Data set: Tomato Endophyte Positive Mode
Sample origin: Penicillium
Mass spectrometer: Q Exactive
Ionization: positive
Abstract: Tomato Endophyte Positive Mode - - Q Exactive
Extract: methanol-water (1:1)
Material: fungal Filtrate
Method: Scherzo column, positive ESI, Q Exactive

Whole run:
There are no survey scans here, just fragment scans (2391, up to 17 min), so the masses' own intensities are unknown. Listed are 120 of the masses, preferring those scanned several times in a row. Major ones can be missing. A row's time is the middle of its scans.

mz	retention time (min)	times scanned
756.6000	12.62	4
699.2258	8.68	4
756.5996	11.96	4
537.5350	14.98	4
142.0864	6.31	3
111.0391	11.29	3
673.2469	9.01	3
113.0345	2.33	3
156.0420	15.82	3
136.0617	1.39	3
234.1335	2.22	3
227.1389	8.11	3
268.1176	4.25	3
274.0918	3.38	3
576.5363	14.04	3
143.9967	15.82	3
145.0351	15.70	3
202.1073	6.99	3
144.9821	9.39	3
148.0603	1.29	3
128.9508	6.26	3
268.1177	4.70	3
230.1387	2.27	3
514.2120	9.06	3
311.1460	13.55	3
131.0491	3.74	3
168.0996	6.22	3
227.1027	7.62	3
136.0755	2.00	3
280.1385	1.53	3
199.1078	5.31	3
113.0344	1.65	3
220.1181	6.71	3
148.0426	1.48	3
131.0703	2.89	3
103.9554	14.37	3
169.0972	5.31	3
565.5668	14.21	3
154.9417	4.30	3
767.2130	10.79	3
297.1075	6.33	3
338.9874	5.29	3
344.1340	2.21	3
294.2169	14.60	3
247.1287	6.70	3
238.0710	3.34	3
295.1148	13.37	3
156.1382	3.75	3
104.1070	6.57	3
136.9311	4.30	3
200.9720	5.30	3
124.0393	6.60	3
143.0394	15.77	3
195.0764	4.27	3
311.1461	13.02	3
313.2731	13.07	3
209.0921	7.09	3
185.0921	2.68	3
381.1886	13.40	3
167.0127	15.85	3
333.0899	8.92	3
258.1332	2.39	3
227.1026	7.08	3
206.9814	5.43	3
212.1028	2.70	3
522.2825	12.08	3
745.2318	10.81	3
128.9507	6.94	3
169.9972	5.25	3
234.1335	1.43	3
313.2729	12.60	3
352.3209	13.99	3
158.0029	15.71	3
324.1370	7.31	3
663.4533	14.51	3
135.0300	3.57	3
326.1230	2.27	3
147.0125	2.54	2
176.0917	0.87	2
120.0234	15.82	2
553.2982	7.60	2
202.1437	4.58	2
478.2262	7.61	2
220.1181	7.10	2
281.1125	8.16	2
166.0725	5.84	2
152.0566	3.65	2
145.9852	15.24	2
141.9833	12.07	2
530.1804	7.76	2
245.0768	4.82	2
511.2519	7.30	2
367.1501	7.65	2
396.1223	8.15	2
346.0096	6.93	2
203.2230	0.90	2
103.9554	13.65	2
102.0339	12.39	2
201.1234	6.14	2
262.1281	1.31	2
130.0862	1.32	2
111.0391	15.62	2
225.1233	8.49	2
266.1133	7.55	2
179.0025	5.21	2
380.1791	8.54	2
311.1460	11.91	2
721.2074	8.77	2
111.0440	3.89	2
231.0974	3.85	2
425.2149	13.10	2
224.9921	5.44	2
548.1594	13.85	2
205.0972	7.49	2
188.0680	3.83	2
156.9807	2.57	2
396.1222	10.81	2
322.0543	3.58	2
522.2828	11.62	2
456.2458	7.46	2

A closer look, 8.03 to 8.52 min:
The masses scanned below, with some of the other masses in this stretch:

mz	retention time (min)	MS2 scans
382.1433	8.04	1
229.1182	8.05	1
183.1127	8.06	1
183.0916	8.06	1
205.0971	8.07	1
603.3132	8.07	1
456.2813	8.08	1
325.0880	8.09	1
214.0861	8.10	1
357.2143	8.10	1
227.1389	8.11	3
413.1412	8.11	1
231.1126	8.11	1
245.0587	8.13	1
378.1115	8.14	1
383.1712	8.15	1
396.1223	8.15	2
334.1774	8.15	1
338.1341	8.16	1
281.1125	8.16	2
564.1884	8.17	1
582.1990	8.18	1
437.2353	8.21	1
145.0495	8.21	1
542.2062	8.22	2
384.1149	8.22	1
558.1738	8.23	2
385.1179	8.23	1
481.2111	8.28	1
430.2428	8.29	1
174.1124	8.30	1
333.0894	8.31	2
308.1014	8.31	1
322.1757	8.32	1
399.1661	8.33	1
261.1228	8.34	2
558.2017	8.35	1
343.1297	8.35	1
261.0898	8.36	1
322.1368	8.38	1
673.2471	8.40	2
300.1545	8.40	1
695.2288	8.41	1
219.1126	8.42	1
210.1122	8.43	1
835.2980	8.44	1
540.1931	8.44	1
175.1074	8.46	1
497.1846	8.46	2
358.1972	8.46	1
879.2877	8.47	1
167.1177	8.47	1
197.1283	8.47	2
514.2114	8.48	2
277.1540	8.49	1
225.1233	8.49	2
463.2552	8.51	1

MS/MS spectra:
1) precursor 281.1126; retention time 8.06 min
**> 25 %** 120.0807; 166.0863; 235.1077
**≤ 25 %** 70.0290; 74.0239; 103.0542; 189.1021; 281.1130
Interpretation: [M+H]+ of C13H16N2O5; best candidate, uncertain: beta-aspartyl-phenylalanine, NC(CC(=O)NC(Cc1ccccc1)C(=O)O)C(=O)O. Estimated probability 0.62.
Assigned peaks: 70.0290 = C3H4NO+; 74.0239 = C2H4NO2+; 120.0807 = C8H10N+; 166.0863 = C9H12NO2+; 235.1077 = C12H15N2O3+ (CH2O2 lost); 281.1130 = C13H17N2O5+ precursor
Chance of each structure for C13H16N2O5 [M+H]+: beta-aspartyl-phenylalanine, NC(CC(=O)NC(Cc1ccccc1)C(=O)O)C(=O)O: 62%; Asp-Phe, NC(CC(=O)O)C(=O)NC(Cc1ccccc1)C(=O)O: 5%; none of these: 33%

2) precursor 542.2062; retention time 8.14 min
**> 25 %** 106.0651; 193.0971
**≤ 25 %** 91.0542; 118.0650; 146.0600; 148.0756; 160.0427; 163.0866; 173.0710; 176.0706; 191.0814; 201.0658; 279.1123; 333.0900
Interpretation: Ion C26H32N5O6S+, likely [M+H]+ of C26H31N5O6S; structure open. Estimated probability 0.74.
Assigned peaks: 91.0542 = C7H7+; 106.0651 = C7H8N+; 118.0650 = C8H8N+; 146.0600 = C9H8NO+; 148.0756 = C9H10NO+; 160.0427 = C6H10NO2S+; 163.0866 = C9H11N2O+; 173.0710 = C10H9N2O+; 176.0706 = C10H10NO2+; 191.0814 = C10H11N2O2+; 193.0971 = C10H13N2O2+

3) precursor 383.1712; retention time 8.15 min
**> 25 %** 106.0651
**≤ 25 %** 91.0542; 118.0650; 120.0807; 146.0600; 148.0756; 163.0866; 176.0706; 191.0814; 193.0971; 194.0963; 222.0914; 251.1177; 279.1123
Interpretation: Ion C20H23N4O4+, likely [M+H]+ of C20H22N4O4; structure open. Estimated probability 0.86.
Assigned peaks: 91.0542 = C7H7+; 106.0651 = C7H8N+; 118.0650 = C8H8N+; 146.0600 = C9H8NO+; 148.0756 = C9H10NO+; 163.0866 = C9H11N2O+; 176.0706 = C10H10NO2+; 191.0814 = C10H11N2O2+; 193.0971 = C10H13N2O2+; 194.0963 = C14H12N+; 222.0914 = C15H12NO+; 251.1177 = C16H15N2O+; 279.1123 = C17H15N2O2+

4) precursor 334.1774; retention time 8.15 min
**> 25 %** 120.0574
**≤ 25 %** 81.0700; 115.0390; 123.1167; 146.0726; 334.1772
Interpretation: Ion C16H29ClNO4+, likely [M+H]+ of C16H28ClNO4; structure open. Estimated probability 0.77.
Assigned peaks: 81.0700 = C6H9+; 115.0390 = C5H7O3+; 120.0574 = C5H11ClN+; 123.1167 = C9H15+; 334.1772 = C16H29ClNO4+ precursor
Chance of each structure for C16H28ClNO4 [M+H]+: CC1(C)CC(OC(=O)CCCC(=O)O)CC(C)(C)N1CCCl (in silico): 14%; none of these: 86%

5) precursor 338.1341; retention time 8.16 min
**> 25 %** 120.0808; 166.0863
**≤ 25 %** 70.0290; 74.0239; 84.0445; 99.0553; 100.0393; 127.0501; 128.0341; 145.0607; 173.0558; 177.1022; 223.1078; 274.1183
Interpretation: [M+H]+ of C15H19N3O6; a weak lead is Asp-Gly-Phe, NC(CC(=O)O)C(=O)NCC(=O)NC(Cc1ccccc1)C(=O)O or something close to it. Estimated probability 0.62.
Assigned peaks: 70.0290 = C3H4NO+; 84.0445 = C4H6NO+; 99.0553 = C4H7N2O+; 100.0393 = C4H6NO2+; 120.0808 = C8H10N+; 127.0501 = C5H7N2O2+; 145.0607 = C5H9N2O3+; 166.0863 = C9H12NO2+; 173.0558 = C6H9N2O4+; 177.1022 = C10H13N2O+; 223.1078 = C11H15N2O3+; 274.1183 = C14H16N3O3+ (CH2O2 + H2O lost)

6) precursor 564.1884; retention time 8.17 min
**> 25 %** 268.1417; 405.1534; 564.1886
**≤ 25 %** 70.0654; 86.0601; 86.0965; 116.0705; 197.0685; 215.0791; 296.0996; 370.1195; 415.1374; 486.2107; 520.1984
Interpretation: Appears at about the same time as scan 2, and the two masses fit one molecule, C26H31N5O6S, as [M+H]+ there and [M+Na]+ here. So this ion is probably C26H31N5NaO6S+.
Assigned peaks: 70.0654 = C4H8N+; 86.0601 = C4H8NO+; 86.0965 = C5H12N+; 116.0705 = C5H10NO2+; 197.0685 = C10H10N2NaO+; 215.0791 = C10H12N2NaO2+; 268.1417 = C14H19N3NaO+; 415.1374 = C21H20N4NaO4+; 486.2107 = C25H29N5NaO4+ (CH2O2S lost); 520.1984 = C25H31N5NaO4S+ (CO2 lost); 564.1886 = C26H31N5NaO6S+ precursor

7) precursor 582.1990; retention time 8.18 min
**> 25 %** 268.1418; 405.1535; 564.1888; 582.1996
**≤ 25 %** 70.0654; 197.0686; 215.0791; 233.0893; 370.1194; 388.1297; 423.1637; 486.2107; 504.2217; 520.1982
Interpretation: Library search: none. No formula scored well. Neutral losses: H2O to 564.1888. Small ions: 70.0654 C4H8N+. Possible markers: 70.0654 (proline immonium).

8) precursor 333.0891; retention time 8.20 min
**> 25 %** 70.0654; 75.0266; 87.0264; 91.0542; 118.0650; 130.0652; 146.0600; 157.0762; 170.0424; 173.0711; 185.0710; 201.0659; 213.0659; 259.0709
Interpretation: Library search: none. No formula scored well. Small ions: 157.0762 C10H9N2+, 130.0652 C9H8N+, 118.0650 C8H8N+, 91.0542 C7H7+, 70.0654 C4H8N+. Possible markers: 130.0652 (indole methylene), 91.0542 (benzyl or tropylium), 70.0654 (proline immonium).

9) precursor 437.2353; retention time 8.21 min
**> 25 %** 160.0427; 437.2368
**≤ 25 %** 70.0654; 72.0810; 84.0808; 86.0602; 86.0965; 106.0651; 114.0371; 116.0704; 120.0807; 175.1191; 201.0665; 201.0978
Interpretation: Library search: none. No formula scored well. Small ions: 120.0807 C8H10N+, 116.0704 C5H10NO2+, 106.0651 C7H8N+, 86.0965 C5H12N+, 86.0602 C4H8NO+, 84.0808 C5H10N+, 72.0810 C4H10N+, 70.0654 C4H8N+. Possible markers: 120.0807 (phenylalanine immonium), 86.0965 (leucine or isoleucine immonium), 84.0808 (lysine or pipecolate immonium).

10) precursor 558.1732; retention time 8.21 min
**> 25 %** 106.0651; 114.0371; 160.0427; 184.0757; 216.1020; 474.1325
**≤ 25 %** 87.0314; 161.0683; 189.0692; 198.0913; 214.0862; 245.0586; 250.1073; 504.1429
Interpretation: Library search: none. No formula scored well. Neutral losses: 3 H2O to 504.1429. Small ions: 106.0651 C7H8N+.

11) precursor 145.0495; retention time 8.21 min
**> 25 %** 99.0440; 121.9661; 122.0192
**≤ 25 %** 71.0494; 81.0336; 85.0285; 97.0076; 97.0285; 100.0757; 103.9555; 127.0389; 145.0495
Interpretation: Ion formula C6H9O4+; adduct and structure open. Much of the strong signal is not assigned to this ion.

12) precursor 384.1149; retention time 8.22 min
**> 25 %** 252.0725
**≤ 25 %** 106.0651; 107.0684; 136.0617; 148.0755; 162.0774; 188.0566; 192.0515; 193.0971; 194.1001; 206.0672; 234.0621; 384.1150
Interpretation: Putatively S-N6-succinyladenosine (C14H17N5O8, [M+H]+): O=C(O)CC(Nc1ncnc2c1ncn2C1OC(CO)C(O)C1O)C(=O)O.
Assigned peaks: 136.0617 = C5H6N5+ protonated adenine; 162.0774 = C7H8N5+; 188.0566 = C8H6N5O+; 192.0515 = C7H6N5O2+; 206.0672 = C8H8N5O2+; 234.0621 = C9H8N5O3+; 252.0725 = C9H10N5O4+ (piece *n1cnc2c(NC(CC(=O)O)C(=O)O)ncnc21); 384.1150 = C14H18N5O8+ precursor

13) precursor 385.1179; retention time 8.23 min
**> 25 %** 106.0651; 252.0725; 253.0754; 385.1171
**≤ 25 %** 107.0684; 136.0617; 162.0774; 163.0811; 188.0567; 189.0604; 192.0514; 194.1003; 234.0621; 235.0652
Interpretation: Ion formula C14H18N5O8+; adduct and structure open. The selected precursor is its M+1 isotope peak. Estimated probability 0.98.

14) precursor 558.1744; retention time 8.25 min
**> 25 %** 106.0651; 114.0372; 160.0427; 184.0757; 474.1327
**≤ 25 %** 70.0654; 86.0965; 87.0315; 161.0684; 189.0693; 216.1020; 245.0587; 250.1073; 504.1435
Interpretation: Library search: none. Ranked ion formulas (unconfirmed): C23H32N3O11S+, score 0.36. Neutral losses: 3 H2O to 504.1435. Small ions: 106.0651 C7H8N+, 86.0965 C5H12N+, 70.0654 C4H8N+.

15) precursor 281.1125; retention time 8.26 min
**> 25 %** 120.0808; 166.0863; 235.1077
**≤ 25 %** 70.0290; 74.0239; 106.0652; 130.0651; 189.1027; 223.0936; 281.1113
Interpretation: Level 3: C13H16N2O5 | [M+H]+ | Asp-Phe or isomer | NC(CC(=O)O)C(=O)NC(Cc1ccccc1)C(=O)O.
Assigned peaks: 70.0290 = C3H4NO+; 120.0808 = C8H10N+; 130.0651 = C9H8N+; 166.0863 = C9H12NO2+; 235.1077 = C12H15N2O3+ (CH2O2 lost); 281.1113 = C13H17N2O5+ precursor

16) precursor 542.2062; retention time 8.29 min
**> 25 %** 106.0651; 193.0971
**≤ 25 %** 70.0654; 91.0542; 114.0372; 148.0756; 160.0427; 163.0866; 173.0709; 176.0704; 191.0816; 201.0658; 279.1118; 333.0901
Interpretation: Ion C26H32N5O6S+, likely [M+H]+ of C26H31N5O6S; structure open. Estimated probability 0.74.
Assigned peaks: 70.0654 = C4H8N+; 91.0542 = C7H7+; 106.0651 = C7H8N+; 114.0372 = C5H8NS+; 148.0756 = C9H10NO+; 160.0427 = C6H10NO2S+; 163.0866 = C9H11N2O+; 173.0709 = C10H9N2O+; 176.0704 = C10H10NO2+; 191.0816 = C10H11N2O2+; 193.0971 = C10H13N2O2+

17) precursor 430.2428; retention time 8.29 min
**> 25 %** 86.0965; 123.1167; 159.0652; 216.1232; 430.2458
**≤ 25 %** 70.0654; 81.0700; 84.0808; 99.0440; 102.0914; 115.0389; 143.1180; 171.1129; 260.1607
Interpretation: Ion formula probably C21H36NO8+. Estimated probability 0.58.
Assigned peaks: 70.0654 = C4H8N+; 81.0700 = C6H9+; 84.0808 = C5H10N+; 86.0965 = C5H12N+; 99.0440 = C5H7O2+; 102.0914 = C5H12NO+; 115.0389 = C5H7O3+; 123.1167 = C9H15+; 159.0652 = C7H11O4+; 216.1232 = C10H18NO4+; 430.2458 = C21H36NO8+ precursor
Chance of each structure for C21H35NO8 [M+H]+: CC1(C)CC(OC(=O)CCCC(=O)O)CC(C)(C)N1CCOC(=O)CCCC(=O)O (in silico): 14%; none of these: 86%

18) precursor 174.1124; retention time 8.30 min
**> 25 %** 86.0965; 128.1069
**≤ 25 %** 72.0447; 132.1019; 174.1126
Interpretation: [M+H]+ of C8H15NO3; a weak lead is N-acetyl-l-leucine, CC(=O)NC(CC(C)C)C(=O)O or something close to it. Estimated probability 0.62. Likely class: Carboxylic acids and derivatives.
Assigned peaks: 72.0447 = C3H6NO+; 86.0965 = C5H12N+ (C3H4O3 lost); 128.1069 = C7H14NO+ (CH2O2 lost); 132.1019 = C6H14NO2+ (C2H2O lost); 174.1126 = C8H16NO3+ precursor

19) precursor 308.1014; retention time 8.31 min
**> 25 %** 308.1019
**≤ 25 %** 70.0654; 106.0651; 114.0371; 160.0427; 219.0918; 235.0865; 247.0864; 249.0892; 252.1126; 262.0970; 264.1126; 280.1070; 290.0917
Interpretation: Ion formula probably C17H14N3O3+. This scan alone may not settle the call. Estimated probability 0.69.
Assigned peaks: 106.0651 = C7H8N+; 219.0918 = C15H11N2+ (C2H3NO3 lost); 235.0865 = C15H11N2O+ (C2H3NO2 lost); 247.0864 = C16H11N2O+ (CH3NO2 lost); 252.1126 = C15H14N3O+ (C2O2 lost); 262.0970 = C16H12N3O+ (CH2O2 lost); 264.1126 = C16H14N3O+ (CO2 lost); 290.0917 = C17H12N3O2+ (H2O lost); 308.1019 = C17H14N3O3+ precursor

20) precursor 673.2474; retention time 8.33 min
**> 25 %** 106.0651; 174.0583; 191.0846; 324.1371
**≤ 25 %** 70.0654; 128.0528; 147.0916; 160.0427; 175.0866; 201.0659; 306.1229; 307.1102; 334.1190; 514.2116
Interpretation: [M+H]+ of C31H40N6O7S2; a weak lead is CC1(C)SC(CNC(=O)C(NC(=O)C(NC(=O)C(N)c2ccccc2)C2NC(C(=O)O)C(C)(C)S2)c2ccccc2)NC1C(=O)O or something close to it. Estimated probability 0.52.
Assigned peaks: 70.0654 = C4H8N+; 106.0651 = C7H8N+; 128.0528 = C6H10NS+; 147.0916 = C9H11N2+; 160.0427 = C6H10NO2S+; 174.0583 = C7H12NO2S+; 175.0866 = C10H11N2O+; 324.1371 = C15H22N3O3S+; 514.2116 = C25H32N5O5S+
Chance of each structure for C31H40N6O7S2 [M+H]+: CC1(C)SC(CNC(=O)C(NC(=O)C(NC(=O)C(N)c2ccccc2)C2NC(C(=O)O)C(C)(C)S2)c2ccccc2)NC1C(=O)O: 41%; none of these: 59%

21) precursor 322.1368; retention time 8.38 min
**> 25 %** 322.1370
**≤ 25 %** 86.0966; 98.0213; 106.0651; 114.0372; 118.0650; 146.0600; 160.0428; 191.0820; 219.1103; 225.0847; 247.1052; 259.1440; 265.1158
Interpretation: Ion formula probably C13H21N3NaO5+. Estimated probability 0.70.
Assigned peaks: 86.0966 = C5H12N+; 98.0213 = C2H5NNaO2+; 106.0651 = C7H8N+; 118.0650 = C8H8N+; 146.0600 = C9H8NO+; 191.0820 = C10H11N2O2+; 219.1103 = C10H16N2NaO2+; 225.0847 = C8H14N2NaO4+ (C5H7NO lost); 247.1052 = C11H16N2NaO3+ (C2H5NO2 lost); 265.1158 = C11H18N2NaO4+ (C2H3NO lost); 322.1370 = C13H21N3NaO5+ precursor

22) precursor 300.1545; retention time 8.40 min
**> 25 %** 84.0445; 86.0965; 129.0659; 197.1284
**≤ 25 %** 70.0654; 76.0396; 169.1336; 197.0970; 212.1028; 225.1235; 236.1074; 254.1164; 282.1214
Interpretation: Ion C13H22N3O5+, likely [M+H]+ of C13H21N3O5; structure open. Estimated probability 0.78.
Assigned peaks: 70.0654 = C4H8N+; 76.0396 = C2H6NO2+; 84.0445 = C4H6NO+; 86.0965 = C5H12N+; 129.0659 = C5H9N2O2+; 197.1284 = C10H17N2O2+; 225.1235 = C11H17N2O3+ (C2H5NO2 lost)

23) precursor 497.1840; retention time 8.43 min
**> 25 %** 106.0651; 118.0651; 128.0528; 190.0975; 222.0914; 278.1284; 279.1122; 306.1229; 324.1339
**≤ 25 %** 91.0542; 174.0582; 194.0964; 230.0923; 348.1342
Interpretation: Ion formula probably C25H29N4O5S+. Estimated probability 0.63.
Assigned peaks: 91.0542 = C7H7+; 106.0651 = C7H8N+; 118.0651 = C8H8N+; 128.0528 = C6H10NS+; 174.0582 = C7H12NO2S+; 190.0975 = C10H12N3O+; 230.0923 = C12H12N3O2+; 278.1284 = C17H16N3O+; 306.1229 = C18H16N3O2+; 324.1339 = C18H18N3O3+; 348.1342 = C20H18N3O3+

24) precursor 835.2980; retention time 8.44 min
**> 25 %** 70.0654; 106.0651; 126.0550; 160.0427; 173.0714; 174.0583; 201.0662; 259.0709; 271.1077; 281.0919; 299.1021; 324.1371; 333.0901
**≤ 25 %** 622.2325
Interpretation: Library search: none. No formula scored well. Small ions: 126.0550 C6H8NO2+, 106.0651 C7H8N+, 70.0654 C4H8N+. Possible markers: 70.0654 (proline immonium).

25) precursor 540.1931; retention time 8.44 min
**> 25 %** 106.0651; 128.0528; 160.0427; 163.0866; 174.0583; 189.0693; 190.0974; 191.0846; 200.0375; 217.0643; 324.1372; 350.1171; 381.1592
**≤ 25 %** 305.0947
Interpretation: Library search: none. No formula scored well. Small ions: 106.0651 C7H8N+.

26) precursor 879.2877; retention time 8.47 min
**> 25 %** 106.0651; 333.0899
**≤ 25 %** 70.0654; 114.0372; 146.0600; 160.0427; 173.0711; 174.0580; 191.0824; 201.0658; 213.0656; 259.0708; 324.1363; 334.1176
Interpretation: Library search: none. No formula scored well. Small ions: 106.0651 C7H8N+, 70.0654 C4H8N+.

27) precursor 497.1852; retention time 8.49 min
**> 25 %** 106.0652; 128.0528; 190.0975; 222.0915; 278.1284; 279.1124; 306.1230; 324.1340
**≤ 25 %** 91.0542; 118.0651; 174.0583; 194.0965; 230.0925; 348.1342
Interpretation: Ion formula probably C25H29N4O5S+. Estimated probability 0.63.
Assigned peaks: 91.0542 = C7H7+; 106.0652 = C7H8N+; 118.0651 = C8H8N+; 128.0528 = C6H10NS+; 174.0583 = C7H12NO2S+; 190.0975 = C10H12N3O+; 230.0925 = C12H12N3O2+; 278.1284 = C17H16N3O+; 306.1230 = C18H16N3O2+; 324.1340 = C18H18N3O3+; 348.1342 = C20H18N3O3+

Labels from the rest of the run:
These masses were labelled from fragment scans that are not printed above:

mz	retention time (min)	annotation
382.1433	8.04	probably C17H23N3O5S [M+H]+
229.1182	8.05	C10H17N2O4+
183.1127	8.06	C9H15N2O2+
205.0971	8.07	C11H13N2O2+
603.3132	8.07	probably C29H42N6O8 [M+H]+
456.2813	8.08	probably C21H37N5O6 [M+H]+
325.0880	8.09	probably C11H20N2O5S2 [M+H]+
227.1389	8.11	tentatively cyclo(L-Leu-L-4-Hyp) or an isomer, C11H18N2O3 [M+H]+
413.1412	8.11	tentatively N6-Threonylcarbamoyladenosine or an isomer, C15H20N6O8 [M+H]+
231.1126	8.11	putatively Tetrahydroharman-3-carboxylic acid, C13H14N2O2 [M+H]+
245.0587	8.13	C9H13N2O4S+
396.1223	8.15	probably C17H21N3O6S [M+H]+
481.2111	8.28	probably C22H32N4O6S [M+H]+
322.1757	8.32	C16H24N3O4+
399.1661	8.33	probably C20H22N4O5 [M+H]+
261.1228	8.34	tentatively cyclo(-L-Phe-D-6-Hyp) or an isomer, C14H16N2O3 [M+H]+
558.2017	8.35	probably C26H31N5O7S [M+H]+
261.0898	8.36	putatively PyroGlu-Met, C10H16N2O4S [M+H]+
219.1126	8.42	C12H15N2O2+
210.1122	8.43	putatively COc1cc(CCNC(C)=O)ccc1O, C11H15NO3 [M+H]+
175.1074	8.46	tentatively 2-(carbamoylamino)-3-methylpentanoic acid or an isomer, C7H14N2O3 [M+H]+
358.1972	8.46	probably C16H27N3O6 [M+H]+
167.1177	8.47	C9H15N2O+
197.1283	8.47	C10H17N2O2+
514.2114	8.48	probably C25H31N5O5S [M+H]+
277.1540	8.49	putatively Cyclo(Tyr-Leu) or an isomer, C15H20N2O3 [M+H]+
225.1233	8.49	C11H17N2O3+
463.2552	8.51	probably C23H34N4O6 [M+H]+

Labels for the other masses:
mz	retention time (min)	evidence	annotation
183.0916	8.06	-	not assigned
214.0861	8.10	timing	probably [M+H-NH3]+ of the molecule that gives 231.1126 (putatively Tetrahydroharman-3-carboxylic acid)
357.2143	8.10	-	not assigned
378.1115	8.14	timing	probably [M+H-H2O]+ of the molecule that gives 396.1223 (C17H21N3O6S)
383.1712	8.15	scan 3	probably C20H22N4O4 [M+H]+
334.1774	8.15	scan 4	probably C16H28ClNO4 [M+H]+
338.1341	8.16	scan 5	tentatively Asp-Gly-Phe or an isomer, C15H19N3O6 [M+H]+
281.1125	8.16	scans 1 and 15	tentatively beta-aspartyl-phenylalanine, C13H16N2O5 [M+H]+
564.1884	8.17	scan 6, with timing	probably [M+Na]+ of the molecule that gives 542.2062 (C26H31N5O6S)
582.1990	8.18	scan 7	not assigned
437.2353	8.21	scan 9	not assigned
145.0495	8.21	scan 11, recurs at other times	probably C6H9O4+ (the spectrum may be mixed) (perhaps background, or a peak's tail)
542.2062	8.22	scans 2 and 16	probably C26H31N5O6S [M+H]+
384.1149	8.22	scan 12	putatively S-N6-succinyladenosine, C14H17N5O8 [M+H]+
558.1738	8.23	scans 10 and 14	not assigned
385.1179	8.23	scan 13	perhaps an isotope peak of C14H18N5O8+
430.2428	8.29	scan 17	tentatively C21H36NO8+
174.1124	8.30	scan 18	tentatively N-acetyl-l-leucine or an isomer, C8H15NO3 [M+H]+
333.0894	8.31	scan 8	not assigned
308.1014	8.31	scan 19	tentatively C17H14N3O3+
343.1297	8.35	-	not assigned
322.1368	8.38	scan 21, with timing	probably [M+Na]+ of the molecule that gives 300.1545 (C13H21N3O5)
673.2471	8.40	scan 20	tentatively CC1(C)SC(CNC(=O)C(NC(=O)C(NC(=O)C(N)c2ccccc2)C2NC(C(=O)O)C(C)(C)S2)c2ccccc2)NC1C(=O)O or an isomer, C31H40N6O7S2 [M+H]+
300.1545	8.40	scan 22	probably C13H21N3O5 [M+H]+
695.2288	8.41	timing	probably [M+Na]+ of the molecule that gives 673.2471 (C31H40N6O7S2)
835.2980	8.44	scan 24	not assigned
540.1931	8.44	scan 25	not assigned
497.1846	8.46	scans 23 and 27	tentatively C25H29N4O5S+
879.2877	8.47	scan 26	not assigned

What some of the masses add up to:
- At 8.11 min, 2 masses probably come from one molecule, putatively Tetrahydroharman-3-carboxylic acid (C13H14N2O2): 231.1126 [M+H]+ and 214.0861 [M+H-NH3]+.
- At 8.15 min, 2 masses probably come from one molecule, C17H21N3O6S: 396.1223 [M+H]+ and 378.1115 [M+H-H2O]+.
- At 8.22 min, 2 masses probably come from one molecule, C26H31N5O6S: 542.2062 [M+H]+ and 564.1884 [M+Na]+.
- At 8.40 min, 2 masses probably come from one molecule, tentatively CC1(C)SC(CNC(=O)C(NC(=O)C(NC(=O)C(N)c2ccccc2)C2NC(C(=O)O)C(C)(C)S2)c2ccccc2)NC1C(=O)O or an isomer (C31H40N6O7S2): 673.2471 [M+H]+ and 695.2288 [M+Na]+.
- At 8.40 min, 2 masses probably come from one molecule, C13H21N3O5: 300.1545 [M+H]+ and 322.1368 [M+Na]+.